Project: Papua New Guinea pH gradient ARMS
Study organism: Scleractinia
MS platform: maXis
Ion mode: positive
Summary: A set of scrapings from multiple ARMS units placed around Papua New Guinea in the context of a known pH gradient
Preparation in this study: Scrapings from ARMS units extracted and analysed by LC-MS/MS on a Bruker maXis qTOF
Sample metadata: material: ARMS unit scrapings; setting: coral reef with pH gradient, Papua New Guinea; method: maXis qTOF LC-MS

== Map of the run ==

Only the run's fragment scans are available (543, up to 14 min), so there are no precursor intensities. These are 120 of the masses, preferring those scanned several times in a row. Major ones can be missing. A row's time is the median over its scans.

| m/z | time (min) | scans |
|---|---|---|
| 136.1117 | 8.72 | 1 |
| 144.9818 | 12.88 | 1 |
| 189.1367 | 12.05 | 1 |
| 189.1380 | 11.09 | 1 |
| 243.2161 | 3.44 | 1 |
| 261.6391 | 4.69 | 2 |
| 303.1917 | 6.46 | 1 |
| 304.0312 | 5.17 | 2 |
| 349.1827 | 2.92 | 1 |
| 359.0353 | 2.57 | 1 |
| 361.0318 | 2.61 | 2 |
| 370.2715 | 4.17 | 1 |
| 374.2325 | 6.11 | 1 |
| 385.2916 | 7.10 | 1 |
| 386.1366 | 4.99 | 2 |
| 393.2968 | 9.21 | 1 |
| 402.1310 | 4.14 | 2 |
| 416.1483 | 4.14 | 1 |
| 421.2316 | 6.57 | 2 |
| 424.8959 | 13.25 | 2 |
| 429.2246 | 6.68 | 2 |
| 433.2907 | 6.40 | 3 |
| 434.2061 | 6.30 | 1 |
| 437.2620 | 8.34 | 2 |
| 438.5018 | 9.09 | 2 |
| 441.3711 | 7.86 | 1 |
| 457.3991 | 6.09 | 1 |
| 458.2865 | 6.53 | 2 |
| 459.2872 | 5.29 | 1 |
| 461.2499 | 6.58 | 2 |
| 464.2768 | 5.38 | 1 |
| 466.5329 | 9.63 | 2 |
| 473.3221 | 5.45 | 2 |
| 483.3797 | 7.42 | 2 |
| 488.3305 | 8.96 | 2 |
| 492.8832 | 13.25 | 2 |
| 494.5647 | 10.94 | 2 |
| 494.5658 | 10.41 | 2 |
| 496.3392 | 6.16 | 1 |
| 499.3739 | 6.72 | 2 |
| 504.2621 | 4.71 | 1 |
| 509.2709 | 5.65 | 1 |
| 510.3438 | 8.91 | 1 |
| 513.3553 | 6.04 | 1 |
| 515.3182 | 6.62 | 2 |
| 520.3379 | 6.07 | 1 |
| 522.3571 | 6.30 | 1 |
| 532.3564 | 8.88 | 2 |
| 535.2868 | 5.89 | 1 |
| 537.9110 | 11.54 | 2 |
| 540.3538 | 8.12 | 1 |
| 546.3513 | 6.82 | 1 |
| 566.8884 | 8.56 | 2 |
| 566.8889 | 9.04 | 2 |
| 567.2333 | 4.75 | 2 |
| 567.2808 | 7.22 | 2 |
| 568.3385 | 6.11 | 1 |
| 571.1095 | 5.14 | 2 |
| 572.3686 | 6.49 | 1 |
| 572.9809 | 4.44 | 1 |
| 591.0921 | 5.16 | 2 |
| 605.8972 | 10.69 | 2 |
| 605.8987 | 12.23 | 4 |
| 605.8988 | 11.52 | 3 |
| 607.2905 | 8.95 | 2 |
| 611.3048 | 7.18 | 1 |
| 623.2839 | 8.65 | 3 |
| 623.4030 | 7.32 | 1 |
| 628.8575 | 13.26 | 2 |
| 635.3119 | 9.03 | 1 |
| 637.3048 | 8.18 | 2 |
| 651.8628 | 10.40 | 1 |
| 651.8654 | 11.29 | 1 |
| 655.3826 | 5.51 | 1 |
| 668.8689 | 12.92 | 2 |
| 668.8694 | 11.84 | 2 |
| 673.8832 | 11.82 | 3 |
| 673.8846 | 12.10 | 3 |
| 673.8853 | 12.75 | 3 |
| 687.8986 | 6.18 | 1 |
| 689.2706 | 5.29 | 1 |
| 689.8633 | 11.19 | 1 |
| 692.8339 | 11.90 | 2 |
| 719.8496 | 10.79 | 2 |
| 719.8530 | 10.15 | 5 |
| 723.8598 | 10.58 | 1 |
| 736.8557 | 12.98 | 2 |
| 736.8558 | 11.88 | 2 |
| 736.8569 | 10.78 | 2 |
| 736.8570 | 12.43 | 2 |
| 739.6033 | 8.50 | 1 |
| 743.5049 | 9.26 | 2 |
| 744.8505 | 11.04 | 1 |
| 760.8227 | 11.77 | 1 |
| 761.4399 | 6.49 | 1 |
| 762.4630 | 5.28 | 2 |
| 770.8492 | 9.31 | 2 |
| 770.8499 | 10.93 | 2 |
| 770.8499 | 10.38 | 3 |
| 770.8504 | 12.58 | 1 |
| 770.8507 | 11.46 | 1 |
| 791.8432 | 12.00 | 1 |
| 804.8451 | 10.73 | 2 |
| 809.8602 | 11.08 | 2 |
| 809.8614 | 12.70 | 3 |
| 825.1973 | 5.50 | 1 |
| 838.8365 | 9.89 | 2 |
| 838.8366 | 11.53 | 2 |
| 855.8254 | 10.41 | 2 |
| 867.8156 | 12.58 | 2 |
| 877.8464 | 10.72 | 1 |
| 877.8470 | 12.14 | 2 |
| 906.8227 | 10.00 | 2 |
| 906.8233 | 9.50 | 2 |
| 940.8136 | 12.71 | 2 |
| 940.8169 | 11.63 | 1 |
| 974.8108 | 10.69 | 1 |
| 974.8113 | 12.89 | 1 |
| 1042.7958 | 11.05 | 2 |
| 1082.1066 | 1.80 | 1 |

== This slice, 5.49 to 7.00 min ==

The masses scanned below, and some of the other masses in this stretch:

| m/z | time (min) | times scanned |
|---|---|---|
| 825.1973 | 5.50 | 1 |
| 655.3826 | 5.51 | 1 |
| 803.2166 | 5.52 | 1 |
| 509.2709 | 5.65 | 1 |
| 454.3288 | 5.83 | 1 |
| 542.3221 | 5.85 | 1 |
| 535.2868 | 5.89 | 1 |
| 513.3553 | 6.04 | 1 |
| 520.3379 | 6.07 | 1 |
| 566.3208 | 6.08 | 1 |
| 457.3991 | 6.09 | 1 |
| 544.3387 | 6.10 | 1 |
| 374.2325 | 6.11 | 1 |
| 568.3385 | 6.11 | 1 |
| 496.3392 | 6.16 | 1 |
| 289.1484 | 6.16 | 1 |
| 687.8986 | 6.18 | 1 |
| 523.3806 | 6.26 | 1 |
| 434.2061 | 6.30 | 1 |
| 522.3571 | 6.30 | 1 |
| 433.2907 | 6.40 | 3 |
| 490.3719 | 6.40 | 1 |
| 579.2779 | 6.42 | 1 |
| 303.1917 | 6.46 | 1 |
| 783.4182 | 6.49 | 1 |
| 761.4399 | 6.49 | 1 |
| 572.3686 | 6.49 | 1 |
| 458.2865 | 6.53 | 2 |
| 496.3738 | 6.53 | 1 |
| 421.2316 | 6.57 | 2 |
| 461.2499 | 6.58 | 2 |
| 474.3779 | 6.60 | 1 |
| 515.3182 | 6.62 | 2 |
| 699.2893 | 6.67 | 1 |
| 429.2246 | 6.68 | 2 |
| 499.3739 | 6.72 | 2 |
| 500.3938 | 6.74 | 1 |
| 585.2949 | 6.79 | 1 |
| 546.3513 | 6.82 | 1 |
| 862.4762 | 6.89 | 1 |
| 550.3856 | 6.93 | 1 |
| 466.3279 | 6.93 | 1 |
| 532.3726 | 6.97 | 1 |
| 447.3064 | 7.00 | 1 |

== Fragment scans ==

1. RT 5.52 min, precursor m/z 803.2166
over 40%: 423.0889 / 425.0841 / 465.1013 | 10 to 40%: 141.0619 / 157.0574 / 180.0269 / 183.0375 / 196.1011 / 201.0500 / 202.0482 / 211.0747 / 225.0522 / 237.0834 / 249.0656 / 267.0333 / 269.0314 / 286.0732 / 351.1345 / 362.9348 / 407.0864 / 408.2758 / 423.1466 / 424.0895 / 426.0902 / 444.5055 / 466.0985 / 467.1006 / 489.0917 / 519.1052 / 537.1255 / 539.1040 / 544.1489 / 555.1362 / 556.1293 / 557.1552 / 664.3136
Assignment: Best ion formula, uncertain: C35H45Cl2N2O15+. Estimated probability 0.58.
Possible structures for C35H44Cl2N2O15 [M+H]+ (probability):
- CC(Cl)=CC(Cl)=CC=CC=CC=CC=CC(O)=C1C(=O)C(CC(N)=O)N(C2OCC(O)C(O)C2OC2OCC(OC3OC(C)C(O)C3O)C(O)C2O)C1=O, p=0.43
- something else, p=0.57

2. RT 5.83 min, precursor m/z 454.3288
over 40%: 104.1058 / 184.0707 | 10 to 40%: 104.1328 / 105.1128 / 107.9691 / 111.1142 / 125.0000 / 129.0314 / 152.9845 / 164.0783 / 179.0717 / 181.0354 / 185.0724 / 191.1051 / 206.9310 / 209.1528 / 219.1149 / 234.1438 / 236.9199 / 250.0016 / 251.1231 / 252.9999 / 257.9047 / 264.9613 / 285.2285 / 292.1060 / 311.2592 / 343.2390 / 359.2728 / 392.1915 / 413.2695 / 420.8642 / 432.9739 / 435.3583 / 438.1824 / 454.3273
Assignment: Composition C22H49NO6P+; not identified further. A better scan would help confirm this.

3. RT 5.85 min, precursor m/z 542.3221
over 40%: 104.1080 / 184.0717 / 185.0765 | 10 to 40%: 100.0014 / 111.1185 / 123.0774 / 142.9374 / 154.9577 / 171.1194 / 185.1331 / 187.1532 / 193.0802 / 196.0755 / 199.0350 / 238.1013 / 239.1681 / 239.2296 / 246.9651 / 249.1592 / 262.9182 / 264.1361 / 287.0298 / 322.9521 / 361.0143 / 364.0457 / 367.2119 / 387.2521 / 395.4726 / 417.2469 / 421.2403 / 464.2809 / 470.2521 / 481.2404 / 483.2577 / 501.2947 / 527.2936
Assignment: Best ion formula, uncertain: C28H49NO7P+.

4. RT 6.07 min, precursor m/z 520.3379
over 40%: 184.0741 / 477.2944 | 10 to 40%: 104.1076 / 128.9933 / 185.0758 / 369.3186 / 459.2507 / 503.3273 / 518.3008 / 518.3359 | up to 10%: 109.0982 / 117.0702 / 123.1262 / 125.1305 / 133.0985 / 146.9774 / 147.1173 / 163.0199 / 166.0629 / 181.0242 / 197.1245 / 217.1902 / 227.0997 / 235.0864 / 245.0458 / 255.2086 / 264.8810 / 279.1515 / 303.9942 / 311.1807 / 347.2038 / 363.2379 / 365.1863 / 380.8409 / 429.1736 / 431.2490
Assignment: Best ion formula, uncertain: C26H51NO7P+. Estimated probability 0.57. Class: Glycerophospholipids.

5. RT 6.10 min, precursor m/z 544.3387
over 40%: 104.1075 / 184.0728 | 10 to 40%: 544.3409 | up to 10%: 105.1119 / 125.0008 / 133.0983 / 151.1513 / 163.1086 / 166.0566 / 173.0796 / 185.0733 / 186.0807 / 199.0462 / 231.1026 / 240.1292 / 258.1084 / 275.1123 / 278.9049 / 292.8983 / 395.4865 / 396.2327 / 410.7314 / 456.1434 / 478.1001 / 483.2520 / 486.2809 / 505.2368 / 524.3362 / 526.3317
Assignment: Fragment formulas: 526.3317 C28H49NO6P+, 258.1084 C8H21NO6P+, 231.1026 C14H15O3+, 184.0728 C5H15NO4P+, 125.0008 C2H6O4P+, 104.1075 C5H14NO+. A weak lead: LPC 20:4, C28H50NO7P, [M+H]+. Estimated probability 0.58.

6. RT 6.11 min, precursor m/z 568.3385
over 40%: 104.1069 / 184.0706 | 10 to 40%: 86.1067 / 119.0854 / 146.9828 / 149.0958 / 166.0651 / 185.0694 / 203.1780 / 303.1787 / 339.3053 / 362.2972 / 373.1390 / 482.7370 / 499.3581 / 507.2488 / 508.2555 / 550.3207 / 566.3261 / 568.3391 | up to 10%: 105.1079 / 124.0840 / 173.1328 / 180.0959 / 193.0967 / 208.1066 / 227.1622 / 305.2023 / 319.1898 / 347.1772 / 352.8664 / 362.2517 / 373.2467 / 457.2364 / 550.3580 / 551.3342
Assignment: Likely the lipid LPC 22:6 (C30H50NO7P, [M+H]+). Estimated probability 0.75.

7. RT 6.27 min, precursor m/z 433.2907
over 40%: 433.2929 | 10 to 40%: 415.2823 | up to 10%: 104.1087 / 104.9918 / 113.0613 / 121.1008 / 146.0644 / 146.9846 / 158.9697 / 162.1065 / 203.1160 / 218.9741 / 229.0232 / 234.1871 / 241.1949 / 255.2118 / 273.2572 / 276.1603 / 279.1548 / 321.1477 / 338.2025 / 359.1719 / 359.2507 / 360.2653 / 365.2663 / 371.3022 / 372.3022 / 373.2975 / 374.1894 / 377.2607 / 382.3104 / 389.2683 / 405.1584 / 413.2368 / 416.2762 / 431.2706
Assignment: Composition C24H42NaO5+; not identified further. Possibly formed in the source.

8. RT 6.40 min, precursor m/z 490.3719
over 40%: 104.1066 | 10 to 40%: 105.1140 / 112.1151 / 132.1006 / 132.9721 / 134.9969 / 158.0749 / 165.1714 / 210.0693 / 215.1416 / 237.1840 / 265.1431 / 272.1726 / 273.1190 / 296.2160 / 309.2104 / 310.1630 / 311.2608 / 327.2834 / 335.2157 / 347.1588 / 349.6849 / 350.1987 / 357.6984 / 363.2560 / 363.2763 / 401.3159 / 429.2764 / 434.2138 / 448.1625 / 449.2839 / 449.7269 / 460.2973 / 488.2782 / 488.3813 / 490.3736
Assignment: Best ion formula, uncertain: C26H52NO7+. A better scan would help confirm this. Much of the strong signal is not assigned to this ion.

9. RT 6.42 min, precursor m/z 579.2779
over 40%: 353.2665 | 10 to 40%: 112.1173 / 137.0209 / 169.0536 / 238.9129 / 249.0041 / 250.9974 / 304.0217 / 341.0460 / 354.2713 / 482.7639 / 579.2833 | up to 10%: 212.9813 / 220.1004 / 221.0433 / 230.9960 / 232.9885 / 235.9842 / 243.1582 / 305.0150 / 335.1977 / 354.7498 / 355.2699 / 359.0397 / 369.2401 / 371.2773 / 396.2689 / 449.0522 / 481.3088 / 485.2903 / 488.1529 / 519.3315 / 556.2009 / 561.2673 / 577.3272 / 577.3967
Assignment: A weak lead: SQMG 16:0, C25H48O11S, [M+Na]+. A better scan would help confirm this. Estimated probability 0.66.

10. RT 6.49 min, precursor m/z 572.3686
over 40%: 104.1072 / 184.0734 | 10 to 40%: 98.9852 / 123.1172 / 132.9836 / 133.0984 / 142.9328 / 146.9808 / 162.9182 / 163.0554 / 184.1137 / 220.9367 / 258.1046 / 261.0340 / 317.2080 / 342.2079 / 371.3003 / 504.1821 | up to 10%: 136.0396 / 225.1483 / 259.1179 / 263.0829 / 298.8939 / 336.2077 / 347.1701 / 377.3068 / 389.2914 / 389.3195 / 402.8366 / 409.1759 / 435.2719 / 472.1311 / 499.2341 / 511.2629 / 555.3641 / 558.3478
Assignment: Best ion formula, uncertain: C30H55NO7P+. Estimated probability 0.67.

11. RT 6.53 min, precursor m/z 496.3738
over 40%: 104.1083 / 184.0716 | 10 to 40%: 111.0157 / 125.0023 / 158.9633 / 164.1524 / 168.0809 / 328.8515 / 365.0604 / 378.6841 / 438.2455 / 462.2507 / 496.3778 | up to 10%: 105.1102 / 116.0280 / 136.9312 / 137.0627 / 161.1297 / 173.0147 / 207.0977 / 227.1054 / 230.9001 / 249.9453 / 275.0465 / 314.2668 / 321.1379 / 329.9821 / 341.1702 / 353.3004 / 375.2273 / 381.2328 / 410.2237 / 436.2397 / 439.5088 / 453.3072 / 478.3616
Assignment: A weak lead: LPC O-17:0, C25H54NO6P, [M+H]+. Estimated probability 0.50.

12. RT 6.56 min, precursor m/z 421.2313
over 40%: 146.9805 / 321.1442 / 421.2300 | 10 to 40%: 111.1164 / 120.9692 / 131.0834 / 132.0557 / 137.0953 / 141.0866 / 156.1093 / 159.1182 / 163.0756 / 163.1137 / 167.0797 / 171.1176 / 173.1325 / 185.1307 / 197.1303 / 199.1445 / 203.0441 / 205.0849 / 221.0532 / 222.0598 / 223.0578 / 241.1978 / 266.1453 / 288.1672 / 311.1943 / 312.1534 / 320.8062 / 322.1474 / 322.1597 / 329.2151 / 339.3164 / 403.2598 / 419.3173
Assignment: Fragment formulas: 321.1442 C12H27NaO6P+, 171.1176 C13H15+, 146.9805 C2H5NaO4P+, 137.0953 C9H13O+. Tentatively Tri(butoxyethyl)phosphate, CCCCOCCOP(=O)(OCCOCCCC)OCCOCCCC (C18H39O7P, [M+Na]+). Estimated probability 0.58.
Possible structures for C18H39O7P [M+Na]+ (probability):
- Tri(butoxyethyl)phosphate, CCCCOCCOP(=O)(OCCOCCCC)OCCOCCCC, p=0.63
- something else, p=0.37

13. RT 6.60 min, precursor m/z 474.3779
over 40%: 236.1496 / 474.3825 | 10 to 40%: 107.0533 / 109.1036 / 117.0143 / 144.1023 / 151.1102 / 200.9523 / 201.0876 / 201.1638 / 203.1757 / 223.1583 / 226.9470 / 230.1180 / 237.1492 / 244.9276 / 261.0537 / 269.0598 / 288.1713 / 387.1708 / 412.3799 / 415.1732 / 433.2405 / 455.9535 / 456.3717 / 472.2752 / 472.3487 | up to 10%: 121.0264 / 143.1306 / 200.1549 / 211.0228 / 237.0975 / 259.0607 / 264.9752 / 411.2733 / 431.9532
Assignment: Fragment formulas: 456.3717 C26H50NO5+, 236.1496 C10H22NO5+, 144.1023 C7H14NO2+. Best ion formula, uncertain: C26H52NO6+.

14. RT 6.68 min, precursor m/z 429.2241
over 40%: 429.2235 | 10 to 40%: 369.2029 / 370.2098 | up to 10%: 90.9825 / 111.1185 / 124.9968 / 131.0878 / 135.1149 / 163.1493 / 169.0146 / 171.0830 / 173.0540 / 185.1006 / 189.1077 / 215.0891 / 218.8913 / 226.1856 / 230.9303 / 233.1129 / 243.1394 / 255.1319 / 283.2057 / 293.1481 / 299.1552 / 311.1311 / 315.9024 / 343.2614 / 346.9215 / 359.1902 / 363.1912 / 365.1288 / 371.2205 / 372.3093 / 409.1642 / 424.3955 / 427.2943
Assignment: Best ion formula, uncertain: C23H34NaO6+. Estimated probability 0.62.

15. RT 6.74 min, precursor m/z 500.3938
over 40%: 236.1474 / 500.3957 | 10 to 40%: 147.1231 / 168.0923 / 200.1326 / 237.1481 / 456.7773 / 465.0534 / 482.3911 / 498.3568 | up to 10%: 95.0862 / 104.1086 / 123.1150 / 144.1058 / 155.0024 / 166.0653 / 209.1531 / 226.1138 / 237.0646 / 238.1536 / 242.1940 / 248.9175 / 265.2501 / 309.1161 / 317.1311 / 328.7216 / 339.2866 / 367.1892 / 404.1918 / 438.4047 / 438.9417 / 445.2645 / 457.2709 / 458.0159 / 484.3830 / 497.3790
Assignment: Best ion formula, uncertain: C28H54NO6+.

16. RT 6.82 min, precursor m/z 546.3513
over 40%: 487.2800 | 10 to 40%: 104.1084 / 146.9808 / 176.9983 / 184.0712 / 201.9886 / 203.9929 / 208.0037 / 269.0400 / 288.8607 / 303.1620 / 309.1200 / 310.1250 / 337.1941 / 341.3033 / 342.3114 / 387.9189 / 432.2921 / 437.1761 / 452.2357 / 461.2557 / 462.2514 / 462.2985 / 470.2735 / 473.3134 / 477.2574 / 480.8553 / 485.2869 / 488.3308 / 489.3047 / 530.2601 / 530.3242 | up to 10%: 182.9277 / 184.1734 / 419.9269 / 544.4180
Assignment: A weak lead: LPC 18:0 or its isomer PC O-18:0, C26H54NO7P, [M+Na]+.

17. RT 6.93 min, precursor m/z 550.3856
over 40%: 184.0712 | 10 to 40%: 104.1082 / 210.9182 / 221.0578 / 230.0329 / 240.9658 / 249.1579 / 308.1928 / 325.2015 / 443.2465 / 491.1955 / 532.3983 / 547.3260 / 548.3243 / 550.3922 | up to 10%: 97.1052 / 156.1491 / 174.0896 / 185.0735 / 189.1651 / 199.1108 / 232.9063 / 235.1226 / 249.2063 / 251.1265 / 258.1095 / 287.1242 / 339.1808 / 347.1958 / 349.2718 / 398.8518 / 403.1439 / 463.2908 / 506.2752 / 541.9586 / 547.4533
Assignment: Assigned ions: 249.1579 C12H26O3P+, 184.0712 C5H15NO4P+, 104.1082 C5H14NO+. Best ion formula, uncertain: C28H57NO7P+. Estimated probability 0.69.

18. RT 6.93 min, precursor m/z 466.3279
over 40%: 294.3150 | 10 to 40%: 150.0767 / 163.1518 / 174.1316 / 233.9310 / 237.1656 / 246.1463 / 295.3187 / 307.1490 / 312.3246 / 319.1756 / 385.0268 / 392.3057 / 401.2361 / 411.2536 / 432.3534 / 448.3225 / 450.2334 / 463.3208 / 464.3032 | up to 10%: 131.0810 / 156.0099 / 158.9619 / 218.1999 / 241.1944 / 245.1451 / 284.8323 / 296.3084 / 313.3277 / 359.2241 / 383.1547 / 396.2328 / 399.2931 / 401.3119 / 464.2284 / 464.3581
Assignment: Best ion formula, uncertain: C23H49NO6P+. Estimated probability 0.83.

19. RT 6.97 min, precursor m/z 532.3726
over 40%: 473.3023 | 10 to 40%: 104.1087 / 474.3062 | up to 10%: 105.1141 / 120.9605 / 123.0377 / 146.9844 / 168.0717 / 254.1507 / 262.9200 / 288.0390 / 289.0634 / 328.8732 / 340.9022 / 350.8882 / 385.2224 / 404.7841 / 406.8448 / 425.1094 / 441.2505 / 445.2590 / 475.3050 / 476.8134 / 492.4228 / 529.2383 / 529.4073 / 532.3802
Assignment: A weak lead: LPC O-18:0, C26H56NO6P, [M+Na]+. Estimated probability 0.56.

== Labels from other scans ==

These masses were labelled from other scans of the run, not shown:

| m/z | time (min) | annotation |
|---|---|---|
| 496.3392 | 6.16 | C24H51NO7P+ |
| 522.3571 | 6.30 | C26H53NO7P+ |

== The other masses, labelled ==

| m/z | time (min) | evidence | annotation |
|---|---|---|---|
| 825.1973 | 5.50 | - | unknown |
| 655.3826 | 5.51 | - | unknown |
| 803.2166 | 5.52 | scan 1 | tentatively C35H45Cl2N2O15+ |
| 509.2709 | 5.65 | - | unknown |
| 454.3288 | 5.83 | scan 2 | probably C22H49NO6P+ |
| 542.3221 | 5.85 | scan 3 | tentatively C28H49NO7P+ |
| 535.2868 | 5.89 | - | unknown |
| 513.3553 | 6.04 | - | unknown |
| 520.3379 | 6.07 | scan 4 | tentatively C26H51NO7P+ |
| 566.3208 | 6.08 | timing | probably [M+Na]+ of the molecule that gives 544.3387 (tentatively LPC 20:4) |
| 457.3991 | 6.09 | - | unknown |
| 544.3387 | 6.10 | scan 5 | tentatively LPC 20:4, C28H50NO7P [M+H]+ |
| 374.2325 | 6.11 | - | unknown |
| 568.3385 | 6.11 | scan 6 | likely LPC 22:6, C30H50NO7P [M+H]+ |
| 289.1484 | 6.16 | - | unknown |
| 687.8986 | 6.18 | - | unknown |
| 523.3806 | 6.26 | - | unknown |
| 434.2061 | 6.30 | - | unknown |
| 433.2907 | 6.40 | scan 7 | probably C24H42NaO5+ |
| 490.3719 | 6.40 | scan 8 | tentatively C26H52NO7+ (the spectrum may be mixed) |
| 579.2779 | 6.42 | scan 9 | tentatively SQMG 16:0, C25H48O11S [M+Na]+ |
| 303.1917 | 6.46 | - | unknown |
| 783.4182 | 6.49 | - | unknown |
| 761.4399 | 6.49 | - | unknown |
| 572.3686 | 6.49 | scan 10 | tentatively C30H55NO7P+ |
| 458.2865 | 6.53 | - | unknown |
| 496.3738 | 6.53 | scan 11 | tentatively LPC O-17:0, C25H54NO6P [M+H]+ |
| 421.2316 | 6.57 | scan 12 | tentatively Tri(butoxyethyl)phosphate, C18H39O7P [M+Na]+, usually a lab contaminant |
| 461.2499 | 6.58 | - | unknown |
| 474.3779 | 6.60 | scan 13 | tentatively C26H52NO6+ |
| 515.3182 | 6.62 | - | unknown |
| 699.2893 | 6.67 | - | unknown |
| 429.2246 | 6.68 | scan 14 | tentatively C23H34NaO6+ |
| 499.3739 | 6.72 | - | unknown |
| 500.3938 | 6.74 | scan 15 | tentatively C28H54NO6+ |
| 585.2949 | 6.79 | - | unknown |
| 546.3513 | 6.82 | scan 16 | tentatively LPC 18:0 or its isomer PC O-18:0, C26H54NO7P [M+Na]+ |
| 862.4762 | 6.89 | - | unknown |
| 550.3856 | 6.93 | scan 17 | tentatively C28H57NO7P+ |
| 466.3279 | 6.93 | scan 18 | tentatively C23H49NO6P+ |
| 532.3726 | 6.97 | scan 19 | tentatively LPC O-18:0, C26H56NO6P [M+Na]+ |
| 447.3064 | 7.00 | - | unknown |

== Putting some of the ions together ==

- At 6.10 min, 2 masses probably come from one molecule, tentatively LPC 20:4 (C28H50NO7P): 544.3387 [M+H]+ and 566.3208 [M+Na]+.